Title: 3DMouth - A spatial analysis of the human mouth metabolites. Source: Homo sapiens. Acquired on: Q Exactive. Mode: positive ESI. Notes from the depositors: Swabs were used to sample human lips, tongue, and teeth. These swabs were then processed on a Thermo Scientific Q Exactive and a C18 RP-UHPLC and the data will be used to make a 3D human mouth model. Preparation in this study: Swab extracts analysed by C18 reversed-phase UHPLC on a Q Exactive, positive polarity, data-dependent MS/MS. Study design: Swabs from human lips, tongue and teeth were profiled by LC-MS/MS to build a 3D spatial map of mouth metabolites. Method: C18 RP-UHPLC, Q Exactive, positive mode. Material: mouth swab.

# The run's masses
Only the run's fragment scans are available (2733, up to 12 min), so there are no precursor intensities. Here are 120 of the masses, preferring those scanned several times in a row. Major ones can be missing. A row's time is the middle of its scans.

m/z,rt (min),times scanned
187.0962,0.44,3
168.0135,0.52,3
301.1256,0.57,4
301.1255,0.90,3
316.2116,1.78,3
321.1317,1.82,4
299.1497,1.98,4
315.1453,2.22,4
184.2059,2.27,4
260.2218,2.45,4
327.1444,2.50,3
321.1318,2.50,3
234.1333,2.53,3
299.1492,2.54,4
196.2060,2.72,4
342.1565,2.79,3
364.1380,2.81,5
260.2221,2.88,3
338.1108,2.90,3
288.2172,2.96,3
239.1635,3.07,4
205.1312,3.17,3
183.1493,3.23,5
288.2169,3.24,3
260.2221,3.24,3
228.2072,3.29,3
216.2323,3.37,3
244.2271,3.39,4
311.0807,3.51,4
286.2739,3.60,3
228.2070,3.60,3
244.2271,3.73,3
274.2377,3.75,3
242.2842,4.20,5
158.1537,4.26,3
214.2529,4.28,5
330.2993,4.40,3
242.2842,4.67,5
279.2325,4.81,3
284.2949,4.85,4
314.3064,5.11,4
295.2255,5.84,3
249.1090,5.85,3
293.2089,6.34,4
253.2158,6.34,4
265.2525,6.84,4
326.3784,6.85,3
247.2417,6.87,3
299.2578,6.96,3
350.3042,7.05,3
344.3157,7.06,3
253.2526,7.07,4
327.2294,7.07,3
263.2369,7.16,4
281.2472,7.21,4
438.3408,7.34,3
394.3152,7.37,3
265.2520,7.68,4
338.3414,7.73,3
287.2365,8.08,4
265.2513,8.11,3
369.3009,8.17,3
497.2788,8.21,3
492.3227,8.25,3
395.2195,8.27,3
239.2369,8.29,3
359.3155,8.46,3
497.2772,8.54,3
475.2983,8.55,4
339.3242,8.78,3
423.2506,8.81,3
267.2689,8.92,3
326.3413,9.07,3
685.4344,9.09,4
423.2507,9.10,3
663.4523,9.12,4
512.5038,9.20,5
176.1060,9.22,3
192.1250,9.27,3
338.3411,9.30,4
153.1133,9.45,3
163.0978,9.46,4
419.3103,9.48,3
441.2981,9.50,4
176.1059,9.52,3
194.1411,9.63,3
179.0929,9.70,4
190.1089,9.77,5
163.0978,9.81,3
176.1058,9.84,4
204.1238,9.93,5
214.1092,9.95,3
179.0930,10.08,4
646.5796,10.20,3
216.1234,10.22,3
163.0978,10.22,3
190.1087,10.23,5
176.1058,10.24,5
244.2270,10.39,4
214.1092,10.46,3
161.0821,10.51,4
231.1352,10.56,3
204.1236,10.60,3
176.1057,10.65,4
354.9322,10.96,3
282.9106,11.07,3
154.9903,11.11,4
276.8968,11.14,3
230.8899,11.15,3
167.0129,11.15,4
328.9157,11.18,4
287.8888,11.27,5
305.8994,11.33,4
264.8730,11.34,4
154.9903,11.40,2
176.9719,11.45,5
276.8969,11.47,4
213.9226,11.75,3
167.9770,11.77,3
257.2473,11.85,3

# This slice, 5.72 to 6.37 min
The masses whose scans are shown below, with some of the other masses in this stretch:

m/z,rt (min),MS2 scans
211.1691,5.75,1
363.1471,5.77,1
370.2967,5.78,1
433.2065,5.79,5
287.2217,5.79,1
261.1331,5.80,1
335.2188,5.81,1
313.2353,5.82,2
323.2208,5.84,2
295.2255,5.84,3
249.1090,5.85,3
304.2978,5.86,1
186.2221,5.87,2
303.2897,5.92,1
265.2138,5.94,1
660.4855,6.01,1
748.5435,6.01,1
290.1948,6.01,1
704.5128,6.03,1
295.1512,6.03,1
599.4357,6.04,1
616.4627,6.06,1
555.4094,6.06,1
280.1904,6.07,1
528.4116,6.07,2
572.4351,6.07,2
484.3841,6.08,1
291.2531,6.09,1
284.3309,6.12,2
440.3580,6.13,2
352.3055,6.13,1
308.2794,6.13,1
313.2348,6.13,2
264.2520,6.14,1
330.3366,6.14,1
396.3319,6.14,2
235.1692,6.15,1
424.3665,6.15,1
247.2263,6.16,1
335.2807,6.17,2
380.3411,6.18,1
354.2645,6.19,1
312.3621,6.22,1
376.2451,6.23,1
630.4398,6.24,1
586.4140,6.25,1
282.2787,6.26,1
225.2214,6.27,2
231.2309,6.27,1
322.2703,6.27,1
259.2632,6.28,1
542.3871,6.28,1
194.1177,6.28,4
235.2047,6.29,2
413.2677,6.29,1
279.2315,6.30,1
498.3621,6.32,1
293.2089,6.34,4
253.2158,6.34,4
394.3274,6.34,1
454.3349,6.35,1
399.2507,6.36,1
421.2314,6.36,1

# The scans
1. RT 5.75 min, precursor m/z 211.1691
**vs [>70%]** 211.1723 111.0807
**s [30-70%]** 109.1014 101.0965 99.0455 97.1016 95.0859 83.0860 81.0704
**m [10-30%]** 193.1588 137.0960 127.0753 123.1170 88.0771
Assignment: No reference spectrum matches. No formula scored well. Neutral losses: H2O to 193.1588. Small ions: 109.1014 C8H13+, 99.0455 C5H7O2+, 97.1016 C7H13+, 95.0859 C7H11+, 83.0860 C6H11+, 81.0704 C6H9+.

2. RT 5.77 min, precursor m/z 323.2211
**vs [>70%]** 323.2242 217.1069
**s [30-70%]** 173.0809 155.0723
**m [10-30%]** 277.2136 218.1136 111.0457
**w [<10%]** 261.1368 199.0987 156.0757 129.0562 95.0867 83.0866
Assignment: Ion formula probably C19H31O4+. This ion alone may not settle the call. Estimated probability 0.67.
Peaks:
83.0866 = C6H11+
95.0867 = C7H11+
111.0457 = C6H7O2+
129.0562 = C6H9O3+ (loss of C13H22O)
155.0723 = C8H11O3+ (loss of C11H20O)
173.0809 = C8H13O4+ (loss of C11H18)
199.0987 = C10H15O4+ (loss of C9H16)
323.2242 = precursor

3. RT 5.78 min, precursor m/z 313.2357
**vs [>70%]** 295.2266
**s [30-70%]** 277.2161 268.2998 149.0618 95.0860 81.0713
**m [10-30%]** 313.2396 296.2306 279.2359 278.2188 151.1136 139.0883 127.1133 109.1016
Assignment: C18H33O4+; most likely C18H32O4 as [M+H]+. No structure assigned. Estimated probability 0.72.
Peaks:
81.0713 = C6H9+
95.0860 = C7H11+
109.1016 = C8H13+
127.1133 = C8H15O+ (loss of C10H18O3)
151.1136 = C10H15O+ (loss of C8H18O3)
277.2161 = C18H29O2+ (loss of 2 H2O)
295.2266 = C18H31O3+ (loss of H2O)
313.2396 = precursor

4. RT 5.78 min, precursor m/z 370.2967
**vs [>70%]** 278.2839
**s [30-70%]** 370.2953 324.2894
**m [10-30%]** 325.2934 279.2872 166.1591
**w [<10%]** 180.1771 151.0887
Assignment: The ion is C21H40NO4+. Estimated probability 1.00. Class: Carboxylic acids and derivatives.
Peaks:
166.1591 = C11H20N+
278.2839 = C19H36N+ (loss of C2H4O4)
324.2894 = C20H38NO2+ (loss of CH2O2)
370.2953 = precursor

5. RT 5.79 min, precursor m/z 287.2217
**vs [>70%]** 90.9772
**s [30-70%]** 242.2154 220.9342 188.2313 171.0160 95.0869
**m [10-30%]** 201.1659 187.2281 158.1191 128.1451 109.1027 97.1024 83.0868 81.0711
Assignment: Ion formula probably C16H31O4+.

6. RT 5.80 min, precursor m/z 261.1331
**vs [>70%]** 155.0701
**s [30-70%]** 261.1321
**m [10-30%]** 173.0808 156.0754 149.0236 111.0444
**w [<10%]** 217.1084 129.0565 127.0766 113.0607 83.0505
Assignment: Probably not a sample metabolite as such: magnesium adduct ion, MgC12H19N3O2+. Estimated probability 0.65.

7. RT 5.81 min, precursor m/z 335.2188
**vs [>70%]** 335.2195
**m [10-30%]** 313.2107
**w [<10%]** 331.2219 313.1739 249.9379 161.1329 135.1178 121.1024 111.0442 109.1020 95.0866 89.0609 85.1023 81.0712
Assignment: Appears at about the same time as scan 3, and together they fit one molecule, C18H32O4, as [M+H]+ there and [M+Na]+ here. So this ion is probably C18H32NaO4+.
Peaks:
81.0712 = C6H9+
85.1023 = C6H13+
95.0866 = C7H11+
109.1020 = C8H13+
111.0442 = C6H7O2+
121.1024 = C9H13+
135.1178 = C10H15+
161.1329 = C12H17+
335.2195 = precursor

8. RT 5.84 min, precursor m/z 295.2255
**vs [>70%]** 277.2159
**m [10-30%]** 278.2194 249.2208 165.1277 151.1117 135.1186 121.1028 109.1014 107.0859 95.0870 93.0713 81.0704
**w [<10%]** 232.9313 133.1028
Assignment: Comes out with scan 3, and together they fit one molecule, C18H32O4, as [M+H]+ there and [M+H-H2O]+ here. From this scan alone: Level 3: C18H30O3 | [M+H]+ | FA 18:3;O or isomer. Only the carbons, unsaturation and extra oxygens of the chain are known.
Peaks:
81.0704 = C6H9+
93.0713 = C7H9+
95.0870 = C7H11+
107.0859 = C8H11+ (loss of C10H20O3)
109.1014 = C8H13+ (loss of C10H18O3)
121.1028 = C9H13+ (loss of C9H18O3)
133.1028 = C10H13+ (loss of C8H18O3)
135.1186 = C10H15+ (loss of C8H16O3)
151.1117 = C10H15O+ (loss of C8H16O2)
165.1277 = C11H17O+ (loss of C7H14O2)
249.2208 = C17H29O+ (loss of CH2O2)
277.2159 = C18H29O2+ (loss of H2O)

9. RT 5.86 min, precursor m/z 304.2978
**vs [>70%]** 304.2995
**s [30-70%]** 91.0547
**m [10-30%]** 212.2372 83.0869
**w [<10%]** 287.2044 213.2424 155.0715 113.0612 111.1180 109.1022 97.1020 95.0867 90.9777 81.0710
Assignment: [M]+ of C21H38N: Benzododecinium, CCCCCCCCCCCC[N+](C)(C)Cc1ccccc1, or an isomer much like it. Estimated probability 0.92.
Peaks:
81.0710 = C6H9+
83.0869 = C6H11+
91.0547 = C7H7+
95.0867 = C7H11+
97.1020 = C7H13+
109.1022 = C8H13+ (loss of C13H25N)
111.1180 = C8H15+ (loss of C13H23N)
212.2372 = C14H30N+ (loss of C7H8)
304.2995 = precursor

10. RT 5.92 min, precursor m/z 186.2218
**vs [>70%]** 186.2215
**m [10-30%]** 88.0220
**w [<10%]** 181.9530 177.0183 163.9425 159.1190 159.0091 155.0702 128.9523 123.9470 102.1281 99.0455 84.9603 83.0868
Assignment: Ion formula probably C12H28N+. The call may need more than this one scan.

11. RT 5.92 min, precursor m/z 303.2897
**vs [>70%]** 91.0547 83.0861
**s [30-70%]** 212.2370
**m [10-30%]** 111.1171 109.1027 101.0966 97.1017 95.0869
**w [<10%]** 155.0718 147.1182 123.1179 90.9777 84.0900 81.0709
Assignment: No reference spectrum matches. No formula scored well. Small ions: 97.1017 C7H13+, 95.0869 C7H11+, 91.0547 C7H7+, 83.0861 C6H11+, 81.0709 C6H9+. Commonly read as 91.0547 (benzyl or tropylium), though other structures fit.

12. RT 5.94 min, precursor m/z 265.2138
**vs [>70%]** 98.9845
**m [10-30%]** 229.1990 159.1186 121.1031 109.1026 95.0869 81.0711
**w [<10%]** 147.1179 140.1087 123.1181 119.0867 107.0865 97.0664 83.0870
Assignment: The ion is C17H29O2+. Some main peaks are unassigned, so the spectrum may be mixed.

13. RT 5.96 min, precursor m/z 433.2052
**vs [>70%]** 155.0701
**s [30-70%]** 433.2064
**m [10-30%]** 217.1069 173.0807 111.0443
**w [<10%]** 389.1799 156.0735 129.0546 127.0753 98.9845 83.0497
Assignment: Tentatively 1,4,7,14,17,20-hexaoxacyclohexacosane-8,13,21,26-tetrone, O=C1CCCCC(=O)OCCOCCOC(=O)CCCCC(=O)OCCOCCO1 (C20H32O10, [M+H]+). Estimated probability 0.67.
Peaks:
83.0497 = C5H7O+
111.0443 = C6H7O2+
127.0753 = C7H11O2+
129.0546 = C6H9O3+
155.0701 = C8H11O3+
173.0807 = C8H13O4+
217.1069 = C10H17O5+
389.1799 = C18H29O9+ (loss of C2H4O)
433.2064 = precursor
Possible structures for C20H32O10 [M+H]+ (probability):
1,4,7,14,17,20-hexaoxacyclohexacosane-8,13,21,26-tetrone, O=C1CCCCC(=O)OCCOCCOC(=O)CCCCC(=O)OCCOCCO1, p=0.67
not listed, p=0.33

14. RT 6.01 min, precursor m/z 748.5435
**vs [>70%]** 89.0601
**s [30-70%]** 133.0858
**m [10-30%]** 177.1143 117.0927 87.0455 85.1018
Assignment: Tentatively CCCCCCCCCCOCCOCCOCCOCCOCCOCCOCCOCCOCCOCCOCCOCCOCCO or a related isomer (C36H74O14, [M+NH4]+). Estimated probability 0.58. Class: Organooxygen compounds.
Peaks:
85.1018 = C6H13+
87.0455 = C4H7O2+
89.0601 = C4H9O2+
117.0927 = C6H13O2+
133.0858 = C6H13O3+
177.1143 = C8H17O4+

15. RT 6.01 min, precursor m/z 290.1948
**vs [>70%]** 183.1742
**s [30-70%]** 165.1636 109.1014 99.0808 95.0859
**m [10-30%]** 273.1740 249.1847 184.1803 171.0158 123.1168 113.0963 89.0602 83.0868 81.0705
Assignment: C14H28NO5+; most likely C14H24O5 as [M+NH4]+. No structure assigned. Estimated probability 0.97.
Peaks:
81.0705 = C6H9+
83.0868 = C6H11+
89.0602 = C4H9O2+
95.0859 = C7H11+ (loss of C7H17NO5)
99.0808 = C6H11O+ (loss of C8H17NO4)
109.1014 = C8H13+ (loss of C6H15NO5)
113.0963 = C7H13O+ (loss of C7H15NO4)
123.1168 = C9H15+ (loss of C5H13NO5)
165.1636 = C12H21+ (loss of C2H7NO5)
183.1742 = C12H23O+ (loss of C2H5NO4)

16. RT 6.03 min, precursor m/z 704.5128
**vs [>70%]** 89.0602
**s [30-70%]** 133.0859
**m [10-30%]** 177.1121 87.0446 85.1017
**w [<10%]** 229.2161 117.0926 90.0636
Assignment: Tentatively CCCCCCCCCCOCCOCCOCCOCCOCCOCCOCCOCCOCCOCCOCCOCCO or a related isomer (C34H70O13, [M+NH4]+). Estimated probability 0.54. Class: Organooxygen compounds.
Peaks:
85.1017 = C6H13+
87.0446 = C4H7O2+
89.0602 = C4H9O2+
117.0926 = C6H13O2+
133.0859 = C6H13O3+
177.1121 = C8H17O4+
229.2161 = C14H29O2+

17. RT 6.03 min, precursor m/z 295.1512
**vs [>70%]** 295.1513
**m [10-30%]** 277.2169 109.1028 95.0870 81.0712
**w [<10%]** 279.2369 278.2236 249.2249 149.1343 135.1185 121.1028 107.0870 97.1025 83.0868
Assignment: Comes out with scan 15, and the two masses fit one molecule, C14H24O5, as [M+NH4]+ there and [M+Na]+ here. That would make the ion C14H24NaO5+.
Peaks:
81.0712 = C6H9+
83.0868 = C6H11+
95.0870 = C7H11+
97.1025 = C7H13+ (loss of C7H11NaO5)
107.0870 = C8H11+ (loss of C6H13NaO5)
109.1028 = C8H13+ (loss of C6H11NaO5)
121.1028 = C9H13+ (loss of C5H11NaO5)
135.1185 = C10H15+ (loss of C4H9NaO5)
149.1343 = C11H17+ (loss of C3H7NaO5)
295.1513 = precursor

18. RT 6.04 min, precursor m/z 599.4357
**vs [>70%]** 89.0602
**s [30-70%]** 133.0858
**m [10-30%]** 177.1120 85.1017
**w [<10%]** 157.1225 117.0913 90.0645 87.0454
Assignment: Tentatively CCCCCCCCCCOCCOCCOCCOCCOCCOCCOCCOCCOCCOCCO or a related isomer (C30H62O11, [M+H]+). A better scan would help confirm this. Estimated probability 0.51.
Peaks:
85.1017 = C6H13+
87.0454 = C4H7O2+
89.0602 = C4H9O2+
117.0913 = C6H13O2+
133.0858 = C6H13O3+
157.1225 = C9H17O2+
177.1120 = C8H17O4+

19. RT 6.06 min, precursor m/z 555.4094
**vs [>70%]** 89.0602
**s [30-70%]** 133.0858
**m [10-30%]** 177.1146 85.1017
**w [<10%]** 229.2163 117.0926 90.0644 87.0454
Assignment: The ion is C28H59O10+. Estimated probability 1.00. Class: Organooxygen compounds.
Peaks:
85.1017 = C6H13+
87.0454 = C4H7O2+
89.0602 = C4H9O2+
117.0926 = C6H13O2+
133.0858 = C6H13O3+
229.2163 = C14H29O2+

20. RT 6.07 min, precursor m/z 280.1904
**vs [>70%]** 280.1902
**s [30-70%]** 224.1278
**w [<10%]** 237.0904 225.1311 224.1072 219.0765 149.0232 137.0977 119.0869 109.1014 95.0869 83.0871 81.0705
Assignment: C16H26NO3+; most likely C16H25NO3 as [M+H]+. No structure assigned. Estimated probability 0.70.
Peaks:
81.0705 = C6H9+ (loss of C10H17NO3)
83.0871 = C6H11+ (loss of C10H15NO3)
95.0869 = C7H11+ (loss of C9H15NO3)
109.1014 = C8H13+ (loss of C8H13NO3)
119.0869 = C9H11+ (loss of C7H15NO3)
137.0977 = C9H13O+ (loss of C7H13NO2)
149.0232 = C8H5O3+
224.1278 = C12H18NO3+ (loss of C4H8)
280.1902 = precursor

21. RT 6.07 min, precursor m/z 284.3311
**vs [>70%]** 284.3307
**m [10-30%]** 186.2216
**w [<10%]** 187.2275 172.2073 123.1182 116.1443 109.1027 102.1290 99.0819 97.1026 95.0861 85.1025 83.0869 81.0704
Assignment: Ion formula probably C19H42N+. Estimated probability 0.77.
Peaks:
83.0869 = C6H11+
85.1025 = C6H13+ (loss of C13H29N)
97.1026 = C7H13+
102.1290 = C6H16N+ (loss of C13H26)
116.1443 = C7H18N+ (loss of C12H24)
172.2073 = C11H26N+ (loss of C8H16)
186.2216 = C12H28N+ (loss of C7H14)
284.3307 = precursor

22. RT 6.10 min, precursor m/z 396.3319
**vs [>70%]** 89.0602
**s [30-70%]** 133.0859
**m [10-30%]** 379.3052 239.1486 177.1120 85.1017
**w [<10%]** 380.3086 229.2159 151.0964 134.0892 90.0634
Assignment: Tentatively 2-[2-[2-[2-(2-decoxyethoxy)ethoxy]ethoxy]ethoxy]ethanol, CCCCCCCCCCOCCOCCOCCOCCOCCO or a related isomer (C20H42O6, [M+NH4]+). Estimated probability 0.51. Class: Organooxygen compounds.
Peaks:
85.1017 = C6H13+
89.0602 = C4H9O2+
133.0859 = C6H13O3+
151.0964 = C6H15O4+
177.1120 = C8H17O4+
239.1486 = C10H23O6+ (loss of C10H23N)
379.3052 = C20H43O6+ (loss of NH3)

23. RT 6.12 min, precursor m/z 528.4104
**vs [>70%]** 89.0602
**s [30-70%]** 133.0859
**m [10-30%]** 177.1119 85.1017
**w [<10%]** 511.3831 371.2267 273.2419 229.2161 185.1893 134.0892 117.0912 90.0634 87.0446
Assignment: Tentatively CCCCCCCCCCOCCOCCOCCOCCOCCOCCOCCOCCO or a related isomer (C26H54O9, [M+NH4]+). Estimated probability 0.69. Class: Organooxygen compounds.
Peaks:
85.1017 = C6H13+
87.0446 = C4H7O2+
89.0602 = C4H9O2+
117.0912 = C6H13O2+
133.0859 = C6H13O3+
177.1119 = C8H17O4+
185.1893 = C12H25O+
229.2161 = C14H29O2+
273.2419 = C16H33O3+
371.2267 = C16H35O9+ (loss of C10H23N)
511.3831 = C26H55O9+ (loss of NH3)

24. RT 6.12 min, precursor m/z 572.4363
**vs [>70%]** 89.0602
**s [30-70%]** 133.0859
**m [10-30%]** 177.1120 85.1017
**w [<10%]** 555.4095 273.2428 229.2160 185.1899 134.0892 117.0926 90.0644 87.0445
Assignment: Tentatively CCCCCCCCCCOCCOCCOCCOCCOCCOCCOCCOCCOCCO or a related isomer (C28H58O10, [M+NH4]+). Estimated probability 0.56. Class: Organooxygen compounds.
Peaks:
85.1017 = C6H13+
87.0445 = C4H7O2+
89.0602 = C4H9O2+
117.0926 = C6H13O2+
133.0859 = C6H13O3+
177.1120 = C8H17O4+
185.1899 = C12H25O+
229.2160 = C14H29O2+
273.2428 = C16H33O3+
555.4095 = C28H59O10+ (loss of NH3)

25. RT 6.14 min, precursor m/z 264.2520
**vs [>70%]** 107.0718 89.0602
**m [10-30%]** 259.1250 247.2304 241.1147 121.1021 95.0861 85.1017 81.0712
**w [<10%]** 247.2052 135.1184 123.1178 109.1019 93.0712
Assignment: C14H34NO3+; most likely C14H30O3 as [M+NH4]+. No structure assigned. Estimated probability 0.93.
Peaks:
81.0712 = C6H9+
85.1017 = C6H13+
93.0712 = C7H9+
95.0861 = C7H11+
107.0718 = C4H11O3+ (loss of C10H23N)
109.1019 = C8H13+
121.1021 = C9H13+
123.1178 = C9H15+
135.1184 = C10H15+
Possible structures for C14H30O3 [M+NH4]+ (probability):
2-(2-decoxyethoxy)ethanol, CCCCCCCCCCOCCOCCO, p=0.24
2-[2-(8-methylnonoxy)ethoxy]ethanol, CC(C)CCCCCCCOCCOCCO, p=0.08
2-[2-(7-methylnonoxy)ethoxy]ethanol, CCC(C)CCCCCCOCCOCCO, p=0.04
not listed, p=0.64

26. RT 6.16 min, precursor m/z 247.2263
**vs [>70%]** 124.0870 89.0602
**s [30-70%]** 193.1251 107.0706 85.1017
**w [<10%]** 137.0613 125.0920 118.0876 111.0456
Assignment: Elutes with scan 25, and the two masses fit one molecule, C14H30O3, as [M+NH4]+ there and [M+H]+ here. The ion is then C14H31O3+.
Peaks:
85.1017 = C6H13+ (loss of C8H18O3)
107.0706 = C4H11O3+ (loss of C10H20)

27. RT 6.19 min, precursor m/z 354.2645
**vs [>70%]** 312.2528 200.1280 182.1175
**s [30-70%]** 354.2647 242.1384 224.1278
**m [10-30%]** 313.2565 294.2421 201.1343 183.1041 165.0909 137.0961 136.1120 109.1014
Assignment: The ion is C20H36NO4+. Estimated probability 1.00.
Peaks:
109.1014 = C8H13+
136.1120 = C9H14N+
137.0961 = C9H13O+
165.0909 = C10H13O2+ (loss of C10H23NO2)
182.1175 = C10H16NO2+ (loss of C10H20O2)
200.1280 = C10H18NO3+ (loss of C10H18O)
224.1278 = C12H18NO3+ (loss of C8H18O)
242.1384 = C12H20NO4+ (loss of C8H16)
294.2421 = C18H32NO2+ (loss of C2H4O2)
312.2528 = C18H34NO3+ (loss of C2H2O)
354.2647 = precursor

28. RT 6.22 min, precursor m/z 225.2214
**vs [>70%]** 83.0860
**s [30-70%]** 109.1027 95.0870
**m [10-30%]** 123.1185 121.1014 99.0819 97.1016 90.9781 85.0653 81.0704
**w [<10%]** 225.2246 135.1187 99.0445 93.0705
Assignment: The ion is C15H29O+. Estimated probability 0.99.
Peaks:
81.0704 = C6H9+ (loss of C9H20O)
83.0860 = C6H11+ (loss of C9H18O)
85.0653 = C5H9O+ (loss of C10H20)
93.0705 = C7H9+
95.0870 = C7H11+ (loss of C8H18O)
97.1016 = C7H13+ (loss of C8H16O)
99.0819 = C6H11O+ (loss of C9H18)
109.1027 = C8H13+ (loss of C7H16O)
121.1014 = C9H13+
123.1185 = C9H15+ (loss of C6H14O)
225.2246 = precursor

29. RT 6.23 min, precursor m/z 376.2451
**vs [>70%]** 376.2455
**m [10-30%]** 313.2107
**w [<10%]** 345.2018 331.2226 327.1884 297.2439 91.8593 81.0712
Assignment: The ion is C20H35NNaO4+. This ion alone may not settle the call.

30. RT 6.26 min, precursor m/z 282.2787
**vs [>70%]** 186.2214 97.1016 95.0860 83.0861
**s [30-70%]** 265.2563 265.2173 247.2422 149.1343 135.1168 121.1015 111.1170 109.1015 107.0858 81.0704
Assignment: Best formula C18H35NO as [M+H]+; not identified further.
Peaks:
81.0704 = C6H9+
83.0861 = C6H11+ (loss of C12H25NO)
95.0860 = C7H11+ (loss of C11H25NO)
97.1016 = C7H13+ (loss of C11H23NO)
107.0858 = C8H11+
109.1015 = C8H13+ (loss of C10H23NO)
111.1170 = C8H15+ (loss of C10H21NO)
121.1015 = C9H13+
135.1168 = C10H15+
149.1343 = C11H17+
186.2214 = C12H28N+ (loss of C6H8O)
247.2422 = C18H31+ (loss of H2O + NH3)

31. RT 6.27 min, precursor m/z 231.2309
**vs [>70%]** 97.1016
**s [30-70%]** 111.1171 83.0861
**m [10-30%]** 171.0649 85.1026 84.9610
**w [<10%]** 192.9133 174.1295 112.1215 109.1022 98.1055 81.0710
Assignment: C14H31O2+; most likely C14H30O2 as [M+H]+. No structure assigned. A better scan would help confirm this. Estimated probability 0.87.
Peaks:
81.0710 = C6H9+
83.0861 = C6H11+
85.1026 = C6H13+ (loss of C8H18O2)
97.1016 = C7H13+
109.1022 = C8H13+
111.1171 = C8H15+

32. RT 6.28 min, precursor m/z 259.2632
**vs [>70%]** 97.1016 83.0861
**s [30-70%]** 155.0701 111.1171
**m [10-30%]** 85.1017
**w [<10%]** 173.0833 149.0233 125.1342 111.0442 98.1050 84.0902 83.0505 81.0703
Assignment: C16H35O2+; most likely C16H34O2 as [M+H]+. No structure assigned. Estimated probability 0.95.
Peaks:
81.0703 = C6H9+
83.0861 = C6H11+
85.1017 = C6H13+ (loss of C10H22O2)
97.1016 = C7H13+
111.1171 = C8H15+
125.1342 = C9H17+
Possible structures for C16H34O2 [M+H]+ (probability):
1,16-Hexadecanediol, OCCCCCCCCCCCCCCCCO, p=0.12
hexadecane-1,15-diol, CC(O)CCCCCCCCCCCCCCO, p=0.05
hexadecane-1,9-diol, CCCCCCCC(O)CCCCCCCCO (in silico), p=0.04
hexadecane-1,12-diol, CCCCC(O)CCCCCCCCCCCO, p=0.04
hexadecane-1,6-diol, CCCCCCCCCCC(O)CCCCCO (in silico), p=0.03
not listed, p=0.72

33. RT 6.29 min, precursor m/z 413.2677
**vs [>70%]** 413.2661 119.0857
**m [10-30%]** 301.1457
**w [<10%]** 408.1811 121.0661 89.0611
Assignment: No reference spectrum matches. Candidate ion formulas, none certain: C26H37O4+, score 0.54. Top candidate: [M+H]+ of C26H36O4. If C26H37O4+: fragments: 301.1457 C18H21O4+, 121.0661 C8H9O+, 119.0857 C9H11+.

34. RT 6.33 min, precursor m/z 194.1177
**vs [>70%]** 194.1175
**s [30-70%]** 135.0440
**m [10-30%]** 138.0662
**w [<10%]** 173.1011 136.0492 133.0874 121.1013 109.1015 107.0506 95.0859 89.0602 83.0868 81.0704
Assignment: The ion is C11H16NO2+. Estimated probability 0.92.
Peaks:
81.0704 = C6H9+ (loss of C5H7NO2)
83.0868 = C6H11+ (loss of C5H5NO2)
95.0859 = C7H11+ (loss of C4H5NO2)
107.0506 = C7H7O+ (loss of C4H9NO)
109.1015 = C8H13+ (loss of C3H3NO2)
121.1013 = C9H13+ (loss of C2H3NO2)
135.0440 = C8H7O2+ (loss of C3H9N)
194.1175 = precursor

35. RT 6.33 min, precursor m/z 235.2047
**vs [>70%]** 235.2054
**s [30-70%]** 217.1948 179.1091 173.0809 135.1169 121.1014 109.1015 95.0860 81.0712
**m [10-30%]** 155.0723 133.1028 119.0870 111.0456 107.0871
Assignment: The ion is C16H27O+. Estimated probability 0.94.
Peaks:
81.0712 = C6H9+ (loss of C10H18O)
95.0860 = C7H11+ (loss of C9H16O)
107.0871 = C8H11+ (loss of C8H16O)
109.1015 = C8H13+ (loss of C8H14O)
119.0870 = C9H11+ (loss of C7H16O)
121.1014 = C9H13+ (loss of C7H14O)
133.1028 = C10H13+ (loss of C6H14O)
135.1169 = C10H15+ (loss of C6H12O)
217.1948 = C16H25+ (loss of H2O)
235.2054 = precursor

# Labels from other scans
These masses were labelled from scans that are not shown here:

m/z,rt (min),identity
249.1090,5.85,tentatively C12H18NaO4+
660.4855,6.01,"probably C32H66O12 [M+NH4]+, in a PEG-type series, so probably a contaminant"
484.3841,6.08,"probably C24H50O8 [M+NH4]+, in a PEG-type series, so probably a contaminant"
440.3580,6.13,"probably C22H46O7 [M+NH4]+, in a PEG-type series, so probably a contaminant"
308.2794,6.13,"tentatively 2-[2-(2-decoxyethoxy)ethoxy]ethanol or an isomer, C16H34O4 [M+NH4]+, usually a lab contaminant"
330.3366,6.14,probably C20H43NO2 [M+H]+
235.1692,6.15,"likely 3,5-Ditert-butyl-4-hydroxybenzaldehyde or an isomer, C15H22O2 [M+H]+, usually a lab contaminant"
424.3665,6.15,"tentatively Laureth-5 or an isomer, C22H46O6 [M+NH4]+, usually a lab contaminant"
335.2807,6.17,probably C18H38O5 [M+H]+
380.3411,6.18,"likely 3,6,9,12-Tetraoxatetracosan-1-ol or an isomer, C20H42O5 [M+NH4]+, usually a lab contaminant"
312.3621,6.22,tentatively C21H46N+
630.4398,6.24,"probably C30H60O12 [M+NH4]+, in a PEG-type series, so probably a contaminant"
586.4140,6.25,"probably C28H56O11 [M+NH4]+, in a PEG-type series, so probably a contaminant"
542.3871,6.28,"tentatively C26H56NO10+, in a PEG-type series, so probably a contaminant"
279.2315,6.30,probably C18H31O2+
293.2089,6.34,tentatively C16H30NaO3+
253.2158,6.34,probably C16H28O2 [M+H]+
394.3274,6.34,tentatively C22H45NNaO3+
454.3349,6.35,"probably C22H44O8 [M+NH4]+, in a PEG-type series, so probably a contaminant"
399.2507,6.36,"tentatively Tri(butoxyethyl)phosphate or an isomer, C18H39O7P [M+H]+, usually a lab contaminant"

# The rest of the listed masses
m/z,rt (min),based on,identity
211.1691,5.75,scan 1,unassigned
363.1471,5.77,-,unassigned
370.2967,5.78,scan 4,C21H40NO4+
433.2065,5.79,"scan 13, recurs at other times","tentatively 1,4,7,14,17,20-hexaoxacyclohexacosane-8,13,21,26-tetrone, C20H32O10 [M+H]+, usually a lab contaminant (perhaps background, or a peak's tail)"
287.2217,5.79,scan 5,tentatively C16H31O4+
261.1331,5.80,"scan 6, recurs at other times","probably a magnesium adduct ion (perhaps background, or a peak's tail)"
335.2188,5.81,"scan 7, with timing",probably [M+Na]+ of the molecule that gives 313.2353 (C18H32O4)
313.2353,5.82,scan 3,probably C18H32O4 [M+H]+
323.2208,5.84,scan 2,tentatively C19H31O4+
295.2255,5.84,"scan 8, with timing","tentatively FA 18:3;O or an isomer, C18H30O3 [M+H]+, though it may just be [M+H-H2O]+ of the molecule that gives 313.2353 (C18H32O4)"
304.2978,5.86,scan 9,"Benzododecinium or an isomer, C21H38N [M]+, usually a lab contaminant"
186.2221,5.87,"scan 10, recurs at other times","tentatively C12H28N+ (perhaps background, or a peak's tail)"
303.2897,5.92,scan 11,unassigned
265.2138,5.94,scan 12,probably C17H29O2+ (the spectrum may be mixed)
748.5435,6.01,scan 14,"tentatively CCCCCCCCCCOCCOCCOCCOCCOCCOCCOCCOCCOCCOCCOCCOCCOCCO or an isomer, C36H74O14 [M+NH4]+, usually a lab contaminant"
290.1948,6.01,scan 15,probably C14H24O5 [M+NH4]+
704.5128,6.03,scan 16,"tentatively CCCCCCCCCCOCCOCCOCCOCCOCCOCCOCCOCCOCCOCCOCCOCCO or an isomer, C34H70O13 [M+NH4]+, usually a lab contaminant"
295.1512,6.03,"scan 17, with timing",probably [M+Na]+ of the molecule that gives 290.1948 (C14H24O5)
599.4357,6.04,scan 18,"tentatively CCCCCCCCCCOCCOCCOCCOCCOCCOCCOCCOCCOCCOCCO or an isomer, C30H62O11 [M+H]+, usually a lab contaminant"
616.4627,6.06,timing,"probably [M+NH4]+ of the molecule that gives 599.4357 (tentatively CCCCCCCCCCOCCOCCOCCOCCOCCOCCOCCOCCOCCOCCO or an isomer), usually a lab contaminant"
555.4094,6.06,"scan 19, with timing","probably [M+H]+ of the molecule that gives 572.4351 (tentatively CCCCCCCCCCOCCOCCOCCOCCOCCOCCOCCOCCOCCO or an isomer), usually a lab contaminant"
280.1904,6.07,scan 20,probably C16H25NO3 [M+H]+
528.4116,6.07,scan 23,"tentatively CCCCCCCCCCOCCOCCOCCOCCOCCOCCOCCOCCO or an isomer, C26H54O9 [M+NH4]+, usually a lab contaminant"
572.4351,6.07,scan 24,"tentatively CCCCCCCCCCOCCOCCOCCOCCOCCOCCOCCOCCOCCO or an isomer, C28H58O10 [M+NH4]+, usually a lab contaminant"
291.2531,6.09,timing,"probably [M+H]+ of the molecule that gives 308.2794 (tentatively 2-[2-(2-decoxyethoxy)ethoxy]ethanol or an isomer), usually a lab contaminant"
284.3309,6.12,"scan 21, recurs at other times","tentatively C19H42N+ (perhaps background, or a peak's tail)"
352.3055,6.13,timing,probably [M+NH4]+ of the molecule that gives 335.2807 (C18H38O5)
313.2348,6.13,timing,"probably [M+Na]+ of the molecule that gives 308.2794 (tentatively 2-[2-(2-decoxyethoxy)ethoxy]ethanol or an isomer), usually a lab contaminant"
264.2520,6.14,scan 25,"probably C14H30O3 [M+NH4]+, in a PEG-type series, so probably a contaminant"
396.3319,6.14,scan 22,"tentatively 2-[2-[2-[2-(2-decoxyethoxy)ethoxy]ethoxy]ethoxy]ethanol or an isomer, C20H42O6 [M+NH4]+, usually a lab contaminant"
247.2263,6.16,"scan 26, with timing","probably [M+H]+ of the molecule that gives 264.2520 (C14H30O3), in a PEG-type series, so probably a contaminant"
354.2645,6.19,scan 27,C20H36NO4+
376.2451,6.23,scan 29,probably C20H35NNaO4+
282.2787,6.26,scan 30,probably C18H35NO [M+H]+
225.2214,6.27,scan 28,C15H29O+
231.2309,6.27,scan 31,probably C14H30O2 [M+H]+
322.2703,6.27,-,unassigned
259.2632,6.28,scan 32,probably C16H34O2 [M+H]+
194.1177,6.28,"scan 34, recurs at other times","C11H16NO2+ (perhaps background, or a peak's tail)"
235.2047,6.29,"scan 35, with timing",probably [M+H-H2O]+ of the molecule that gives 253.2158 (C16H28O2)
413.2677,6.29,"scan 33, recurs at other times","unassigned (perhaps background, or a peak's tail)"
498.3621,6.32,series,"probably a PEG-type polymer or detergent, one of a series with steps of C2H4O"
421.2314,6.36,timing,"probably [M+Na]+ of the molecule that gives 399.2507 (tentatively Tri(butoxyethyl)phosphate or an isomer), usually a lab contaminant"

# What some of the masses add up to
- At 5.82 min, 2 masses probably come from one molecule, C18H32O4: 313.2353 [M+H]+ and 335.2188 [M+Na]+.
- At 6.01 min, 2 masses probably come from one molecule, C14H24O5: 290.1948 [M+NH4]+ and 295.1512 [M+Na]+.
- At 6.04 min, 2 masses probably come from one molecule, tentatively CCCCCCCCCCOCCOCCOCCOCCOCCOCCOCCOCCOCCOCCO or an isomer (C30H62O11), usually a lab contaminant: 599.4357 [M+H]+ and 616.4627 [M+NH4]+.
- At 6.07 min, 2 masses probably come from one molecule, tentatively CCCCCCCCCCOCCOCCOCCOCCOCCOCCOCCOCCOCCO or an isomer (C28H58O10), usually a lab contaminant: 572.4351 [M+NH4]+ and 555.4094 [M+H]+.
- At 6.13 min, 3 masses probably come from one molecule, tentatively 2-[2-(2-decoxyethoxy)ethoxy]ethanol or an isomer (C16H34O4), usually a lab contaminant: 308.2794 [M+NH4]+, 291.2531 [M+H]+ and 313.2348 [M+Na]+.
- At 6.14 min, 2 masses probably come from one molecule, C14H30O3, in a PEG-type series, so probably a contaminant: 264.2520 [M+NH4]+ and 247.2263 [M+H]+.
- At 6.17 min, 2 masses probably come from one molecule, C18H38O5: 335.2807 [M+H]+ and 352.3055 [M+NH4]+.
- At 6.34 min, 2 masses probably come from one molecule, C16H28O2: 253.2158 [M+H]+ and 235.2047 [M+H-H2O]+.
- At 6.36 min, 2 masses probably come from one molecule, tentatively Tri(butoxyethyl)phosphate or an isomer (C18H39O7P), usually a lab contaminant: 399.2507 [M+H]+ and 421.2314 [M+Na]+.